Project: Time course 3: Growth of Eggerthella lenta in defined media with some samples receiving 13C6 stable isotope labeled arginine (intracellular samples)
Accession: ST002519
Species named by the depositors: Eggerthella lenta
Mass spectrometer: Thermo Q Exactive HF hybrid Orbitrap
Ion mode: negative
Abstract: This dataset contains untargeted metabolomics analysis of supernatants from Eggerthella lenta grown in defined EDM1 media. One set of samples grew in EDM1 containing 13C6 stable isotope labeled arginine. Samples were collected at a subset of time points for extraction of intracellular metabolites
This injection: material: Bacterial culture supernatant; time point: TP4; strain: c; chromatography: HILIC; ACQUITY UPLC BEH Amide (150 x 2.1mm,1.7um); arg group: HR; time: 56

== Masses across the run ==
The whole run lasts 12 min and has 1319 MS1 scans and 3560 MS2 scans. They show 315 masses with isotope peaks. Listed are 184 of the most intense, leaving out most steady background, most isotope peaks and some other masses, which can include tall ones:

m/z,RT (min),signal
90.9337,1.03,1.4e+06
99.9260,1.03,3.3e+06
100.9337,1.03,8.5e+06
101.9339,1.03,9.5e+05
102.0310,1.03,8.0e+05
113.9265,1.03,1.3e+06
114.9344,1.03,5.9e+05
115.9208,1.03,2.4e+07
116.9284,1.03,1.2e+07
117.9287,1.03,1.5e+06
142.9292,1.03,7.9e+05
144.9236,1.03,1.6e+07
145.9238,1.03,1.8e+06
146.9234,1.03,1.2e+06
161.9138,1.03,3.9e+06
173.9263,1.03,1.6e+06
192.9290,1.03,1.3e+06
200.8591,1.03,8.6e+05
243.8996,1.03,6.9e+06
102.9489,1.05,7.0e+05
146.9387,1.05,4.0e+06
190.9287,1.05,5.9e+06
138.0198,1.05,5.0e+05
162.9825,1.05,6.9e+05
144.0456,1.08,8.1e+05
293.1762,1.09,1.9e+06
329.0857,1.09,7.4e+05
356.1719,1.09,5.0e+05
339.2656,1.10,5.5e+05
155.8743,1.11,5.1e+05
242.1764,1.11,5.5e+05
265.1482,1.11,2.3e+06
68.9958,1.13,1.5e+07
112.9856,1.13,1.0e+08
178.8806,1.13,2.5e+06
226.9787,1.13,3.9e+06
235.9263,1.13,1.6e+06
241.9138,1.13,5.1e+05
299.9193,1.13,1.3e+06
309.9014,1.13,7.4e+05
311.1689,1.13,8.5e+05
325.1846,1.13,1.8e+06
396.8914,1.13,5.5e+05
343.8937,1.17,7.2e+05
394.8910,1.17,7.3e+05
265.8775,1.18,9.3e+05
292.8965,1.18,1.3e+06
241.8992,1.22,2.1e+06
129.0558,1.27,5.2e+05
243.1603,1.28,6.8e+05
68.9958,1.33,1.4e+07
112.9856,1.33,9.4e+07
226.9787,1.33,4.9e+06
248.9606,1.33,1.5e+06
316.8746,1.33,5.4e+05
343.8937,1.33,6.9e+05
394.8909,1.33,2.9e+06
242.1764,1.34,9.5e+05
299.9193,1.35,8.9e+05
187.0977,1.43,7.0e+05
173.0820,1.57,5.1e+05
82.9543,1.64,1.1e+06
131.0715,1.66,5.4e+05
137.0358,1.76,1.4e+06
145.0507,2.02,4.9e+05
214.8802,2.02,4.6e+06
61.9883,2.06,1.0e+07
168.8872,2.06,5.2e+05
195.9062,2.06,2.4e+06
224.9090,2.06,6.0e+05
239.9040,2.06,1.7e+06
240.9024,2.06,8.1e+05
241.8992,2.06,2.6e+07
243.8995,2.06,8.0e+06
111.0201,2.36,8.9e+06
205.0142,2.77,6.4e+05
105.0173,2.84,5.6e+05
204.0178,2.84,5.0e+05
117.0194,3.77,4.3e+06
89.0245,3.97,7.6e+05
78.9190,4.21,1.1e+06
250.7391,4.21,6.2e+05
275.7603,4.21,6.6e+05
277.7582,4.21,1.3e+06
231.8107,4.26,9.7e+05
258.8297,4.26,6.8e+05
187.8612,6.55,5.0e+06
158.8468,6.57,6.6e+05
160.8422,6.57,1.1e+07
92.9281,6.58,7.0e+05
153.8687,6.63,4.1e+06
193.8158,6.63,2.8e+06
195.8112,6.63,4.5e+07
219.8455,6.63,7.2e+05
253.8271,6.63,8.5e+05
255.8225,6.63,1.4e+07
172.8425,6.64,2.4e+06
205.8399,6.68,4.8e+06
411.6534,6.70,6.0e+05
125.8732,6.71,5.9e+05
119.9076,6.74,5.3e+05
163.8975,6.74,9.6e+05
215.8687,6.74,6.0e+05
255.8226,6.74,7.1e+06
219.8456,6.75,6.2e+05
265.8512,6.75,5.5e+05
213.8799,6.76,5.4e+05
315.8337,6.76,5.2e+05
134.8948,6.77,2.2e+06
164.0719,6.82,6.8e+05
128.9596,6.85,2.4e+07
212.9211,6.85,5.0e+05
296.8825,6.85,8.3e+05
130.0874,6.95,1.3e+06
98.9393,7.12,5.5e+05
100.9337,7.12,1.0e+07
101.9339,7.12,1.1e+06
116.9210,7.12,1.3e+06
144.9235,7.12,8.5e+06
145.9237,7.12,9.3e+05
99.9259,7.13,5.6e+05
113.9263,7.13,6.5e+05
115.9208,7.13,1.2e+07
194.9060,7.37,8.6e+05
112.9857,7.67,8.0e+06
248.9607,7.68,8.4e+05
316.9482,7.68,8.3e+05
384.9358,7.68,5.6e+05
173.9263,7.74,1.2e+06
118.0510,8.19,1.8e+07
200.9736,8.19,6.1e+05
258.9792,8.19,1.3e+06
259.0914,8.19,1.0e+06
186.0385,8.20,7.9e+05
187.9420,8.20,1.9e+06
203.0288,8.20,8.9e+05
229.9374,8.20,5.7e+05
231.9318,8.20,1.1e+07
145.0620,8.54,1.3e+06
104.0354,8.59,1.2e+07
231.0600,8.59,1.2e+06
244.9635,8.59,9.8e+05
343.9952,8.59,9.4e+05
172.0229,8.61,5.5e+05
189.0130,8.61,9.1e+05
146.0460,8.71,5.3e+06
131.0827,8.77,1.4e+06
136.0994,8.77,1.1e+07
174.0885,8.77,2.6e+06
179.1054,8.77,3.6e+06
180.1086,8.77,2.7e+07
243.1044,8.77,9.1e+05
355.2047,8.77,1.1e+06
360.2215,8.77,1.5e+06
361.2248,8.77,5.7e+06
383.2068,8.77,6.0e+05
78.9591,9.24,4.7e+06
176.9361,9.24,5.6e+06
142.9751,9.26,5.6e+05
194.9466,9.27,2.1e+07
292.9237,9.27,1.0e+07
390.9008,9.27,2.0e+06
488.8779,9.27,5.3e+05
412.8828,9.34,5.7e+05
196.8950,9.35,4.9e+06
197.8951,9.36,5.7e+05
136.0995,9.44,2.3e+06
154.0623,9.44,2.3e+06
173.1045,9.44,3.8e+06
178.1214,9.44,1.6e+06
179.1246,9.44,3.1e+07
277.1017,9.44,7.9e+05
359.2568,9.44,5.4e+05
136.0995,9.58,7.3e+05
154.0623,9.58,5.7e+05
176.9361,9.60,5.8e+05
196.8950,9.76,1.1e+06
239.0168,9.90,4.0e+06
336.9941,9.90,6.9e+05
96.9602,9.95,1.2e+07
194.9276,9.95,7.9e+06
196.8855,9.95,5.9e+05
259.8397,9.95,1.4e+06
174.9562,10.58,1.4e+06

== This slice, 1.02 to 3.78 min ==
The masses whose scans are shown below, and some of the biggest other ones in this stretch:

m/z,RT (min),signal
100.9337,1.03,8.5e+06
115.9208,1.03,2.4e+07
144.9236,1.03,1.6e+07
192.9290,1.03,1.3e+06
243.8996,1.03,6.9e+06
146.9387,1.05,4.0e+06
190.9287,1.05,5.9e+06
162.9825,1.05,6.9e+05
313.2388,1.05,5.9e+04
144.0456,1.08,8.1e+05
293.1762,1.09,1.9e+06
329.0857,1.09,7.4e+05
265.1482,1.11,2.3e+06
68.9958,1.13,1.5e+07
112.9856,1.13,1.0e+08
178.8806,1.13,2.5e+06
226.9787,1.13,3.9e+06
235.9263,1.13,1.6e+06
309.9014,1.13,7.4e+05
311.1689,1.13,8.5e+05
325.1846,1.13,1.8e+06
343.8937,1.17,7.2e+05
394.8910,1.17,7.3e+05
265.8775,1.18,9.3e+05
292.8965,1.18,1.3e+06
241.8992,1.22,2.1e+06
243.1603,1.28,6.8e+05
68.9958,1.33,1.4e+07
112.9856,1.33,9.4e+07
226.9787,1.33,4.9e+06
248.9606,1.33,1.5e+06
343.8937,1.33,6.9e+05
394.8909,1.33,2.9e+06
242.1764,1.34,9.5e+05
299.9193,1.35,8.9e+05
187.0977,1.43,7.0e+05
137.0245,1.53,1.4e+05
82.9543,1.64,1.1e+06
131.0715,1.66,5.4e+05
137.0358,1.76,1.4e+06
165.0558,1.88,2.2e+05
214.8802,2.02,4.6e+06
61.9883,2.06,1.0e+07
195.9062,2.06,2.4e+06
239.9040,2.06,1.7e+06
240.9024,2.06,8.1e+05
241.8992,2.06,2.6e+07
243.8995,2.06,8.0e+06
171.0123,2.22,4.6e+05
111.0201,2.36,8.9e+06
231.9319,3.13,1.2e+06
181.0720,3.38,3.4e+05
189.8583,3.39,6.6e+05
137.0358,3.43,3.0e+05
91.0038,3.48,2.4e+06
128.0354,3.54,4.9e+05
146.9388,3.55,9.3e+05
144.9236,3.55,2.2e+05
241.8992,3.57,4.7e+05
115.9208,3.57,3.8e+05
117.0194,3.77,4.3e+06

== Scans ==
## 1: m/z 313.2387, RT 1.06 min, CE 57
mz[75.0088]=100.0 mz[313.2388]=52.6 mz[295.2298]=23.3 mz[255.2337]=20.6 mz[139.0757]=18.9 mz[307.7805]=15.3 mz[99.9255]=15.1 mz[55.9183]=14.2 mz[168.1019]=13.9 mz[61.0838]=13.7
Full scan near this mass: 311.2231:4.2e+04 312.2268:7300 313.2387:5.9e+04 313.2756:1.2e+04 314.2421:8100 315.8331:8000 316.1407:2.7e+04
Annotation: Composition C18H33O4-; not identified further.
Fragment ions:
- m/z 313.2388 C18H33O4- (precursor)
- m/z 255.2337 C16H31O2- loss of C2H2O2
- m/z 139.0757 C8H11O2-
- m/z 75.0088 C2H3O3-
Structure candidates for C18H34O4 [M-H]-, most likely first:
- 0.20 2-hexadecanoyloxyacetic acid, CCCCCCCCCCCCCCCC(=O)OCC(=O)O
- 0.80 not listed

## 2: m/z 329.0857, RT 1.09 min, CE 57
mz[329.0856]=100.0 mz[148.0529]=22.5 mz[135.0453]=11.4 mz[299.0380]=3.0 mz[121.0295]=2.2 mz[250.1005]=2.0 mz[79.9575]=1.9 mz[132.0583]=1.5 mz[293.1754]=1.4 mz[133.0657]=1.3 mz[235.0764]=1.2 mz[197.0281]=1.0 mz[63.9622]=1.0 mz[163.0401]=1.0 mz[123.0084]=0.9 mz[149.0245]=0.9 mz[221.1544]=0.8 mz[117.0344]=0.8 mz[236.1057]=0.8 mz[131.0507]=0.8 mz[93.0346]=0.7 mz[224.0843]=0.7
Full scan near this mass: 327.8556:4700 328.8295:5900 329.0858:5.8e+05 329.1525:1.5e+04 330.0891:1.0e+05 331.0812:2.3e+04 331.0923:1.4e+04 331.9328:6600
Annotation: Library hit: 4,4'-Sulfonylbis[2-(prop-2-en-1-yl)phenol]; C18H18O4S; [M-H]-; C=CCc1cc(S(=O)(=O)c2ccc(O)c(CC=C)c2)ccc1O.
Fragment ions:
- m/z 329.0856 C18H17O4S- (precursor)
- m/z 299.0380 C16H11O4S- loss of C2H6
- m/z 235.0764 C16H11O2- loss of C2H6O2S
- m/z 197.0281 C9H9O3S-
- m/z 163.0401 C9H7O3-
- m/z 149.0245 C8H5O3-
- m/z 148.0529 C9H8O2-•
- m/z 135.0453 C8H7O2-
- m/z 133.0657 C9H9O-
- m/z 131.0507 C9H7O-
- m/z 121.0295 C7H5O2-
- m/z 117.0344 C8H5O-
- m/z 93.0346 C6H5O-

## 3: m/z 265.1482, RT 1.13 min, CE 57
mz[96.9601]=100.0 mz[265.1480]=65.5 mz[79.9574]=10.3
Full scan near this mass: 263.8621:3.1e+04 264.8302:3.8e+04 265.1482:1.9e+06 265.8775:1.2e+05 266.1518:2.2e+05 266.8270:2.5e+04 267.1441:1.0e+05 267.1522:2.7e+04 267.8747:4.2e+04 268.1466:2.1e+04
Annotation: [M-H]- of C12H26O4S: Dodecyl sulfate, CCCCCCCCCCCCOS(=O)(=O)O, or an isomer much like it. Likely class: Organic sulfuric acids and derivatives.
Fragment ions:
- m/z 265.1480 C12H25O4S- (precursor)
- m/z 96.9601 HO4S-

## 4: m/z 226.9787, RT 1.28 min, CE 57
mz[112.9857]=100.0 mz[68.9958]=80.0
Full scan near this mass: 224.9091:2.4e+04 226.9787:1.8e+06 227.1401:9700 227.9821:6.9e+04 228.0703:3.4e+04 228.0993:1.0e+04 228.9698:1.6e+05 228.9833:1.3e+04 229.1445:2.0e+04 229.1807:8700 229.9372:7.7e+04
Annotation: Composition C4HF6O4-; not identified further.
Fragment ions:
- m/z 112.9857 C2F3O2-
- m/z 68.9958 CF3-

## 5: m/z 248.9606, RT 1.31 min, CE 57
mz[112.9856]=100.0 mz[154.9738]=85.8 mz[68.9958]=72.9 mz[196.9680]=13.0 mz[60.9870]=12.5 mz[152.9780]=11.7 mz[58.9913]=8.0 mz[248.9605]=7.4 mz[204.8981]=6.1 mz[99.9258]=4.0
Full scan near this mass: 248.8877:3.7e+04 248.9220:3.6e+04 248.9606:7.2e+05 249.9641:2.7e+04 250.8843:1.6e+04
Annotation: Composition C4F6NaO4-; not identified further. This ion alone may not settle the call.
Fragment ions:
- m/z 248.9605 C4F6NaO4- (precursor)
- m/z 154.9738 C2F4NaO2- loss of C2F2O2
- m/z 112.9856 C2F3O2-
- m/z 68.9958 CF3-

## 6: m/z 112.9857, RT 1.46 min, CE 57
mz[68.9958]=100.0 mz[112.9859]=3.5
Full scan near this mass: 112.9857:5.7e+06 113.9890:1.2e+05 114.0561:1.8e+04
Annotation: Likely Trifluoroacetic acid, O=C(O)C(F)(F)F (C2HF3O2, [M-H]-). A better scan would help confirm this.
Fragment ions:
- m/z 112.9859 C2F3O2- (precursor)
- m/z 68.9958 CF3- loss of CO2
Structure candidates for C2HF3O2 [M-H]-, most likely first:
- 0.72 Trifluoroacetic acid, O=C(O)C(F)(F)F
- 0.28 not listed

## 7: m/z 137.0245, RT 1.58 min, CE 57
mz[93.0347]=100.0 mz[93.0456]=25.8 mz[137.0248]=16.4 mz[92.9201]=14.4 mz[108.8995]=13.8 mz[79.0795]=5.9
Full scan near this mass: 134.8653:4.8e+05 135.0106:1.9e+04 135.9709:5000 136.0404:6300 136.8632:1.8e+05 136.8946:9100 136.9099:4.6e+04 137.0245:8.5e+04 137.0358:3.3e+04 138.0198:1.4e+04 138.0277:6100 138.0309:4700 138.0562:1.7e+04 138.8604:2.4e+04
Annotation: Composition C7H5O3-; not identified further.
Fragment ions:
- m/z 137.0248 C7H5O3- (precursor)
- m/z 93.0347 C6H5O- loss of CO2

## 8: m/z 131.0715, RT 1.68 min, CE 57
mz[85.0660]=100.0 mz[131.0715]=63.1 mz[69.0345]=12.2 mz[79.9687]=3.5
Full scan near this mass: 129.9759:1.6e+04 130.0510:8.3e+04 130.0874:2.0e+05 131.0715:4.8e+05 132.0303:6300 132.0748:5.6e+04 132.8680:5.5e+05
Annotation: Composition C6H11O3-; not identified further.
Fragment ions:
- m/z 131.0715 C6H11O3- (precursor)
- m/z 85.0660 C5H9O- loss of CH2O2
- m/z 69.0345 C4H5O- loss of C2H6O2

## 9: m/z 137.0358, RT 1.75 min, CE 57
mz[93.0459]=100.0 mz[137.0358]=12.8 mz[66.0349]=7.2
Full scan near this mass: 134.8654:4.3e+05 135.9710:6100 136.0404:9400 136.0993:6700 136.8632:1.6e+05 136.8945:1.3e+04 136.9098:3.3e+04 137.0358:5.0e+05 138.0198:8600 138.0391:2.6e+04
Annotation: C6H5N2O2-; most likely C6H6N2O2 as [M-H]-. No structure assigned.
Fragment ions:
- m/z 137.0358 C6H5N2O2- (precursor)
- m/z 93.0459 C5H5N2- loss of CO2
- m/z 66.0349 C4H4N- loss of C2HNO2
Structure candidates for C6H6N2O2 [M-H]-, most likely first:
- 0.14 Urocanic acid, O=C(O)C=Cc1cnc[nH]1
- 0.06 2-aminonicotinic acid, Nc1ncccc1C(=O)O
- 0.05 2-(2H-pyrimidin-5-ylidene)acetic acid, O=C(O)C=C1C=NCN=C1
- 0.04 1H-1,4-diazepine-2-carboxylic acid, O=C(O)C1=CN=CC=CN1
- 0.71 not listed

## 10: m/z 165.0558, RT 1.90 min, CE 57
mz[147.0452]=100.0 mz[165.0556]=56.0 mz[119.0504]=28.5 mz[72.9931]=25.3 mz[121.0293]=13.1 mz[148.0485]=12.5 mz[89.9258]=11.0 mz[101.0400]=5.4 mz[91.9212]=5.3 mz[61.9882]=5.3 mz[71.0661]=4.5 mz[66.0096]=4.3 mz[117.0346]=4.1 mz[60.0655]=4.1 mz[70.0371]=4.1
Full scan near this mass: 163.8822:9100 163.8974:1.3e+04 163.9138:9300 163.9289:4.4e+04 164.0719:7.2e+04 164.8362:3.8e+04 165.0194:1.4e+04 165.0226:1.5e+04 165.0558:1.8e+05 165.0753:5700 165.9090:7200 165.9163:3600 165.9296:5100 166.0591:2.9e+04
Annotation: Composition C9H9O3-; not identified further.
Fragment ions:
- m/z 165.0556 C9H9O3- (precursor)
- m/z 147.0452 C9H7O2- loss of H2O
- m/z 121.0293 C7H5O2- loss of C2H4O
- m/z 119.0504 C8H7O- loss of CH2O2
- m/z 117.0346 C8H5O- loss of CH4O2
- m/z 101.0400 C8H5- loss of CH2O2 + H2O
- m/z 72.9931 C2HO3- loss of C7H8

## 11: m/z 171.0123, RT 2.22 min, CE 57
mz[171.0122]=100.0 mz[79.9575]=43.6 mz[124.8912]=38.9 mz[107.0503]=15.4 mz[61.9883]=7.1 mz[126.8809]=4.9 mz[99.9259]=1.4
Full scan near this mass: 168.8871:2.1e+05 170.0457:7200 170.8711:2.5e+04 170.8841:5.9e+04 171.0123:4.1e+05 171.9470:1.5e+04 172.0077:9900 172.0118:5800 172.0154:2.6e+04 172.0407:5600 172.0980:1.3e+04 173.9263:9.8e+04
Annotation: Composition C7H7O3S-; not identified further. Likely class: Benzene and substituted derivatives.
Fragment ions:
- m/z 171.0122 C7H7O3S- (precursor)
- m/z 107.0503 C7H7O- loss of O2S

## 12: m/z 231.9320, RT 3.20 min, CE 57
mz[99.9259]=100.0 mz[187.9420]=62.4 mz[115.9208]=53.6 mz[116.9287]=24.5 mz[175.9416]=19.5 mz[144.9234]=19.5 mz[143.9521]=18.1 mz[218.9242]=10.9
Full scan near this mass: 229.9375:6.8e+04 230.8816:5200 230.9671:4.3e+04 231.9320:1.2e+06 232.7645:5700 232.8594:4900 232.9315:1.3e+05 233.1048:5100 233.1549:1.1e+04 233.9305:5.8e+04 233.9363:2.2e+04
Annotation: Likely inorganic or metal-containing ion.

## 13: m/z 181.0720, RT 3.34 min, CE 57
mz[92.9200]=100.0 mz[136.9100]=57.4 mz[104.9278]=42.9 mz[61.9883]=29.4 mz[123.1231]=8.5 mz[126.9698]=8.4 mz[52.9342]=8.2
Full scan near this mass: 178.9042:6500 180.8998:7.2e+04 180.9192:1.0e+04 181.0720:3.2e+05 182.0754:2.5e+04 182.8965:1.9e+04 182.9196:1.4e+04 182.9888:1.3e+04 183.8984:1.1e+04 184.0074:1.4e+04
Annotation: Best ion formula, uncertain: C6H13O6-. Some main peaks are unassigned, so the spectrum may be mixed.

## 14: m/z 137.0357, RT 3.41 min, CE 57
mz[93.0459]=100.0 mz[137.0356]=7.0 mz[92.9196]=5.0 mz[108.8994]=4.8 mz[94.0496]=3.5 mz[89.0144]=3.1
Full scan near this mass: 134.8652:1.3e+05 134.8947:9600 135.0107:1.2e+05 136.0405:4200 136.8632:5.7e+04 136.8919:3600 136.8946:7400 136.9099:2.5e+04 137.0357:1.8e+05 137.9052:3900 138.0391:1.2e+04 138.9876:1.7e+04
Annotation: C6H5N2O2-; most likely C6H6N2O2 as [M-H]-. No structure assigned.
Fragment ions:
- m/z 137.0356 C6H5N2O2- (precursor)
- m/z 93.0459 C5H5N2- loss of CO2
Structure candidates for C6H6N2O2 [M-H]-, most likely first:
- 0.12 Urocanic acid, O=C(O)C=Cc1cnc[nH]1
- 0.06 2-aminonicotinic acid, Nc1ncccc1C(=O)O
- 0.05 2-(2H-pyrimidin-5-ylidene)acetic acid, O=C(O)C=C1C=NCN=C1
- 0.04 1H-1,4-diazepine-2-carboxylic acid, O=C(O)C1=CN=CC=CN1
- 0.73 not listed

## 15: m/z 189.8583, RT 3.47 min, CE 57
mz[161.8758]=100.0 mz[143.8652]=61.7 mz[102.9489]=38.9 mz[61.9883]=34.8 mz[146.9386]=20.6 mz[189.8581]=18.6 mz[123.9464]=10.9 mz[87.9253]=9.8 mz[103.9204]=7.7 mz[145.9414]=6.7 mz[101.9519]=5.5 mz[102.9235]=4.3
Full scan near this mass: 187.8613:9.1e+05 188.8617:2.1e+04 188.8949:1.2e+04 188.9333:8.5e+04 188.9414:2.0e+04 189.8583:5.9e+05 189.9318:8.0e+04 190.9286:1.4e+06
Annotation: Likely inorganic or metal-containing ion.

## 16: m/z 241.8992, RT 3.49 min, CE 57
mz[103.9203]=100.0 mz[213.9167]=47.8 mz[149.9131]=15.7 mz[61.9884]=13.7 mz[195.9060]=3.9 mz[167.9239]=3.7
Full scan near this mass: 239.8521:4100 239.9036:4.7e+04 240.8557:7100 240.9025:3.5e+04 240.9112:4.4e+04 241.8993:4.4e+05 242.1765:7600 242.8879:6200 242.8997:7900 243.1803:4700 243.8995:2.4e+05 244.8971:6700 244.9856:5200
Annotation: Likely inorganic or metal-containing ion.

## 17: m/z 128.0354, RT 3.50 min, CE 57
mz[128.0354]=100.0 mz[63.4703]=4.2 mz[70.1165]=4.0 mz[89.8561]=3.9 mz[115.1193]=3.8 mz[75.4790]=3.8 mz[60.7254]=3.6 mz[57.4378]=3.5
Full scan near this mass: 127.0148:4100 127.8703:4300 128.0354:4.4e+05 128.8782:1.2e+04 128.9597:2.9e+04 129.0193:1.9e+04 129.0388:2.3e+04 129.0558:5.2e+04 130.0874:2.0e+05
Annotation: Composition C5H6NO3-; not identified further. A better scan would help confirm this.

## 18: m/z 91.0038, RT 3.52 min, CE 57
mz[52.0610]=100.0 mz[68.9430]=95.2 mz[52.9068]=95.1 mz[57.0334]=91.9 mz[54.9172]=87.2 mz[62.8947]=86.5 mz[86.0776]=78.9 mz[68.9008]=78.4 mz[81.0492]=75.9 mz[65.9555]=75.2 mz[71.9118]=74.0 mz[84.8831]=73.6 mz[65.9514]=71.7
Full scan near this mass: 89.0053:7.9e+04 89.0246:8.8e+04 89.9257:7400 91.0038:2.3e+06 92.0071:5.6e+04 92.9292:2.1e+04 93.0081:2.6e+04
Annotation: Likely inorganic or metal-containing ion.

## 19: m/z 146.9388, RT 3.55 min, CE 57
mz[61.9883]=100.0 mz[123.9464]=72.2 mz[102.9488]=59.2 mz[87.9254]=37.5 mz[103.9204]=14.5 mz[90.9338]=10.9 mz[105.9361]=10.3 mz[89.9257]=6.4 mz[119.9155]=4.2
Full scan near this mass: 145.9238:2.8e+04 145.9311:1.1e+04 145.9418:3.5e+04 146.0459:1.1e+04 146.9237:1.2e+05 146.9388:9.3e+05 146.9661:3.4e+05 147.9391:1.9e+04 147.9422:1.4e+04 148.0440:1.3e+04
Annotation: Likely inorganic or metal-containing ion.

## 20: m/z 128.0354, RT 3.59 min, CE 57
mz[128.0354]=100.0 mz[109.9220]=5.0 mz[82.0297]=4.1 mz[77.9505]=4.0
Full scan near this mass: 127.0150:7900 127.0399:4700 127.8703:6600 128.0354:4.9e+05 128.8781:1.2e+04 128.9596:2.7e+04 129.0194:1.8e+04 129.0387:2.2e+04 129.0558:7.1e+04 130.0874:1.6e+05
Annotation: Composition C5H6NO3-; not identified further.

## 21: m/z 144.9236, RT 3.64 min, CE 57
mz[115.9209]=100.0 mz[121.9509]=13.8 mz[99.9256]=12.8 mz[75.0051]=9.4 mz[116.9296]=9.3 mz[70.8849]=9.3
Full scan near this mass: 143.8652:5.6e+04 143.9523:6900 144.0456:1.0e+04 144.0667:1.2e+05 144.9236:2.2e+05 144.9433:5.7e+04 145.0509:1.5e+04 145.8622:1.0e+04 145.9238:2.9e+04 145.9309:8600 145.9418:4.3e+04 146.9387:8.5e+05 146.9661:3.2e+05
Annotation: Likely inorganic or metal-containing ion.

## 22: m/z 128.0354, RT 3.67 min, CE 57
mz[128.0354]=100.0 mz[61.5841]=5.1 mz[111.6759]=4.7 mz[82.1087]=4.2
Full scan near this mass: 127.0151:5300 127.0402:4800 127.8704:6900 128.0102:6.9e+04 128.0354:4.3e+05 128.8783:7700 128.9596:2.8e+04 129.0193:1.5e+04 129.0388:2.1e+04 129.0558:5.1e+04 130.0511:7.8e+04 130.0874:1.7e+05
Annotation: Best ion formula, uncertain: C5H6NO3-. A better scan would help confirm this.

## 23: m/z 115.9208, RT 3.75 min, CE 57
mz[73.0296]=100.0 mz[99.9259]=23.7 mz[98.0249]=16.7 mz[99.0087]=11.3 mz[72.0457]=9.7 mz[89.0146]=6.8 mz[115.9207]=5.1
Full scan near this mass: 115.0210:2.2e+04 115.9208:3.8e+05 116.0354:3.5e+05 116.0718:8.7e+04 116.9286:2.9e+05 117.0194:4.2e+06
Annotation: Formula: undetermined. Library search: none. The spectrum may be mixed.

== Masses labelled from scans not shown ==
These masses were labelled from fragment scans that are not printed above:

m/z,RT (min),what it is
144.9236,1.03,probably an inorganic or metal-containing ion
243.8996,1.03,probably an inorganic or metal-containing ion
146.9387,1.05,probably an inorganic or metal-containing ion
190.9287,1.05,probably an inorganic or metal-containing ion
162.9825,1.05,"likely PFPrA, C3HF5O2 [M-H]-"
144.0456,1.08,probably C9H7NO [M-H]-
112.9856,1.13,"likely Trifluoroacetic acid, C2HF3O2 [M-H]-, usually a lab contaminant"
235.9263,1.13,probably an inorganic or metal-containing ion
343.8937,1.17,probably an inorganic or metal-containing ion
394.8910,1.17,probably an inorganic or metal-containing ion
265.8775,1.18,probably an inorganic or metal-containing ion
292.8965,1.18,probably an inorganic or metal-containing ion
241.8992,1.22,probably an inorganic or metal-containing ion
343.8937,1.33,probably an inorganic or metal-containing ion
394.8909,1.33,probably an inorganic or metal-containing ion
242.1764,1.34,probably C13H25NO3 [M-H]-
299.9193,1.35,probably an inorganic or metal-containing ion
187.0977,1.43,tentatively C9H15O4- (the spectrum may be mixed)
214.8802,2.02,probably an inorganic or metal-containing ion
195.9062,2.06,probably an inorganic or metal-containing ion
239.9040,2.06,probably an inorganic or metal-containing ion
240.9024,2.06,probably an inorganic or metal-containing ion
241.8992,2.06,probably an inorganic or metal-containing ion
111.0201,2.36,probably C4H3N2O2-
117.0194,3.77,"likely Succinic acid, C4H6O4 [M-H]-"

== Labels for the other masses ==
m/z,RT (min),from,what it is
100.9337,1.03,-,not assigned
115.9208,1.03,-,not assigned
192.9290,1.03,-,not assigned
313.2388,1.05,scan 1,C18H33O4-
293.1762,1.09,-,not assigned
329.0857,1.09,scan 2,"putatively 4,4'-Sulfonylbis[2-(prop-2-en-1-yl)phenol], C18H18O4S [M-H]-, usually a lab contaminant"
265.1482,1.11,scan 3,"Dodecyl sulfate or an isomer, C12H26O4S [M-H]-, usually a lab contaminant"
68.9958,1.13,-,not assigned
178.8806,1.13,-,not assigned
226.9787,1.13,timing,"probably [2M-H]- of the molecule that gives 112.9856 (likely Trifluoroacetic acid), usually a lab contaminant"
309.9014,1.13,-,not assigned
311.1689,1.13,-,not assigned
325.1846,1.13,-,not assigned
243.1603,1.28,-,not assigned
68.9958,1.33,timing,"probably an in-source fragment of the molecule that gives 112.9856 (likely Trifluoroacetic acid), usually a lab contaminant"
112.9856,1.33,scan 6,"likely Trifluoroacetic acid, C2HF3O2 [M-H]-, usually a lab contaminant"
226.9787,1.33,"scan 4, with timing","probably [2M-H]- of the molecule that gives 112.9856 (likely Trifluoroacetic acid), usually a lab contaminant"
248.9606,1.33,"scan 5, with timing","probably [2M+Na-2H]- of the molecule that gives 112.9856 (likely Trifluoroacetic acid), usually a lab contaminant"
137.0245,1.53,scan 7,C7H5O3-
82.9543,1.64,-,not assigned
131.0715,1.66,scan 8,C6H11O3-
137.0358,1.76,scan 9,probably C6H6N2O2 [M-H]-
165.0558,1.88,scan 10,C9H9O3-
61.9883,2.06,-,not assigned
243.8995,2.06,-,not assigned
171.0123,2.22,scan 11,C7H7O3S-
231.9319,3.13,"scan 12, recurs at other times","probably an inorganic or metal-containing ion (perhaps background, or a peak's tail)"
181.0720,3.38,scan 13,tentatively C6H13O6- (the spectrum may be mixed)
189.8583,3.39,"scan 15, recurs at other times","probably an inorganic or metal-containing ion (perhaps background, or a peak's tail)"
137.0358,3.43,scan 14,probably C6H6N2O2 [M-H]-
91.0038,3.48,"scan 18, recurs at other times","probably an inorganic or metal-containing ion (perhaps background, or a peak's tail)"
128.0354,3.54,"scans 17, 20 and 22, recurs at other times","probably C5H6NO3- (perhaps background, or a peak's tail)"
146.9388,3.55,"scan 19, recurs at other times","probably an inorganic or metal-containing ion (perhaps background, or a peak's tail)"
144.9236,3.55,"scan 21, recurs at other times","probably an inorganic or metal-containing ion (perhaps background, or a peak's tail)"
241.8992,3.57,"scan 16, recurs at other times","probably an inorganic or metal-containing ion (perhaps background, or a peak's tail)"
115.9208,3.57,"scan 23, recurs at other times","not assigned (perhaps background, or a peak's tail)"

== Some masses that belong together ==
- At 1.13 min, 2 masses probably come from one molecule, likely Trifluoroacetic acid (C2HF3O2), usually a lab contaminant: 112.9856 [M-H]- and 226.9787 [2M-H]-.
- At 1.33 min, 4 masses probably come from one molecule, likely Trifluoroacetic acid (C2HF3O2), usually a lab contaminant: 112.9856 [M-H]-, 226.9787 [2M-H]-, 248.9606 [2M+Na-2H]- and 68.9958 fragment.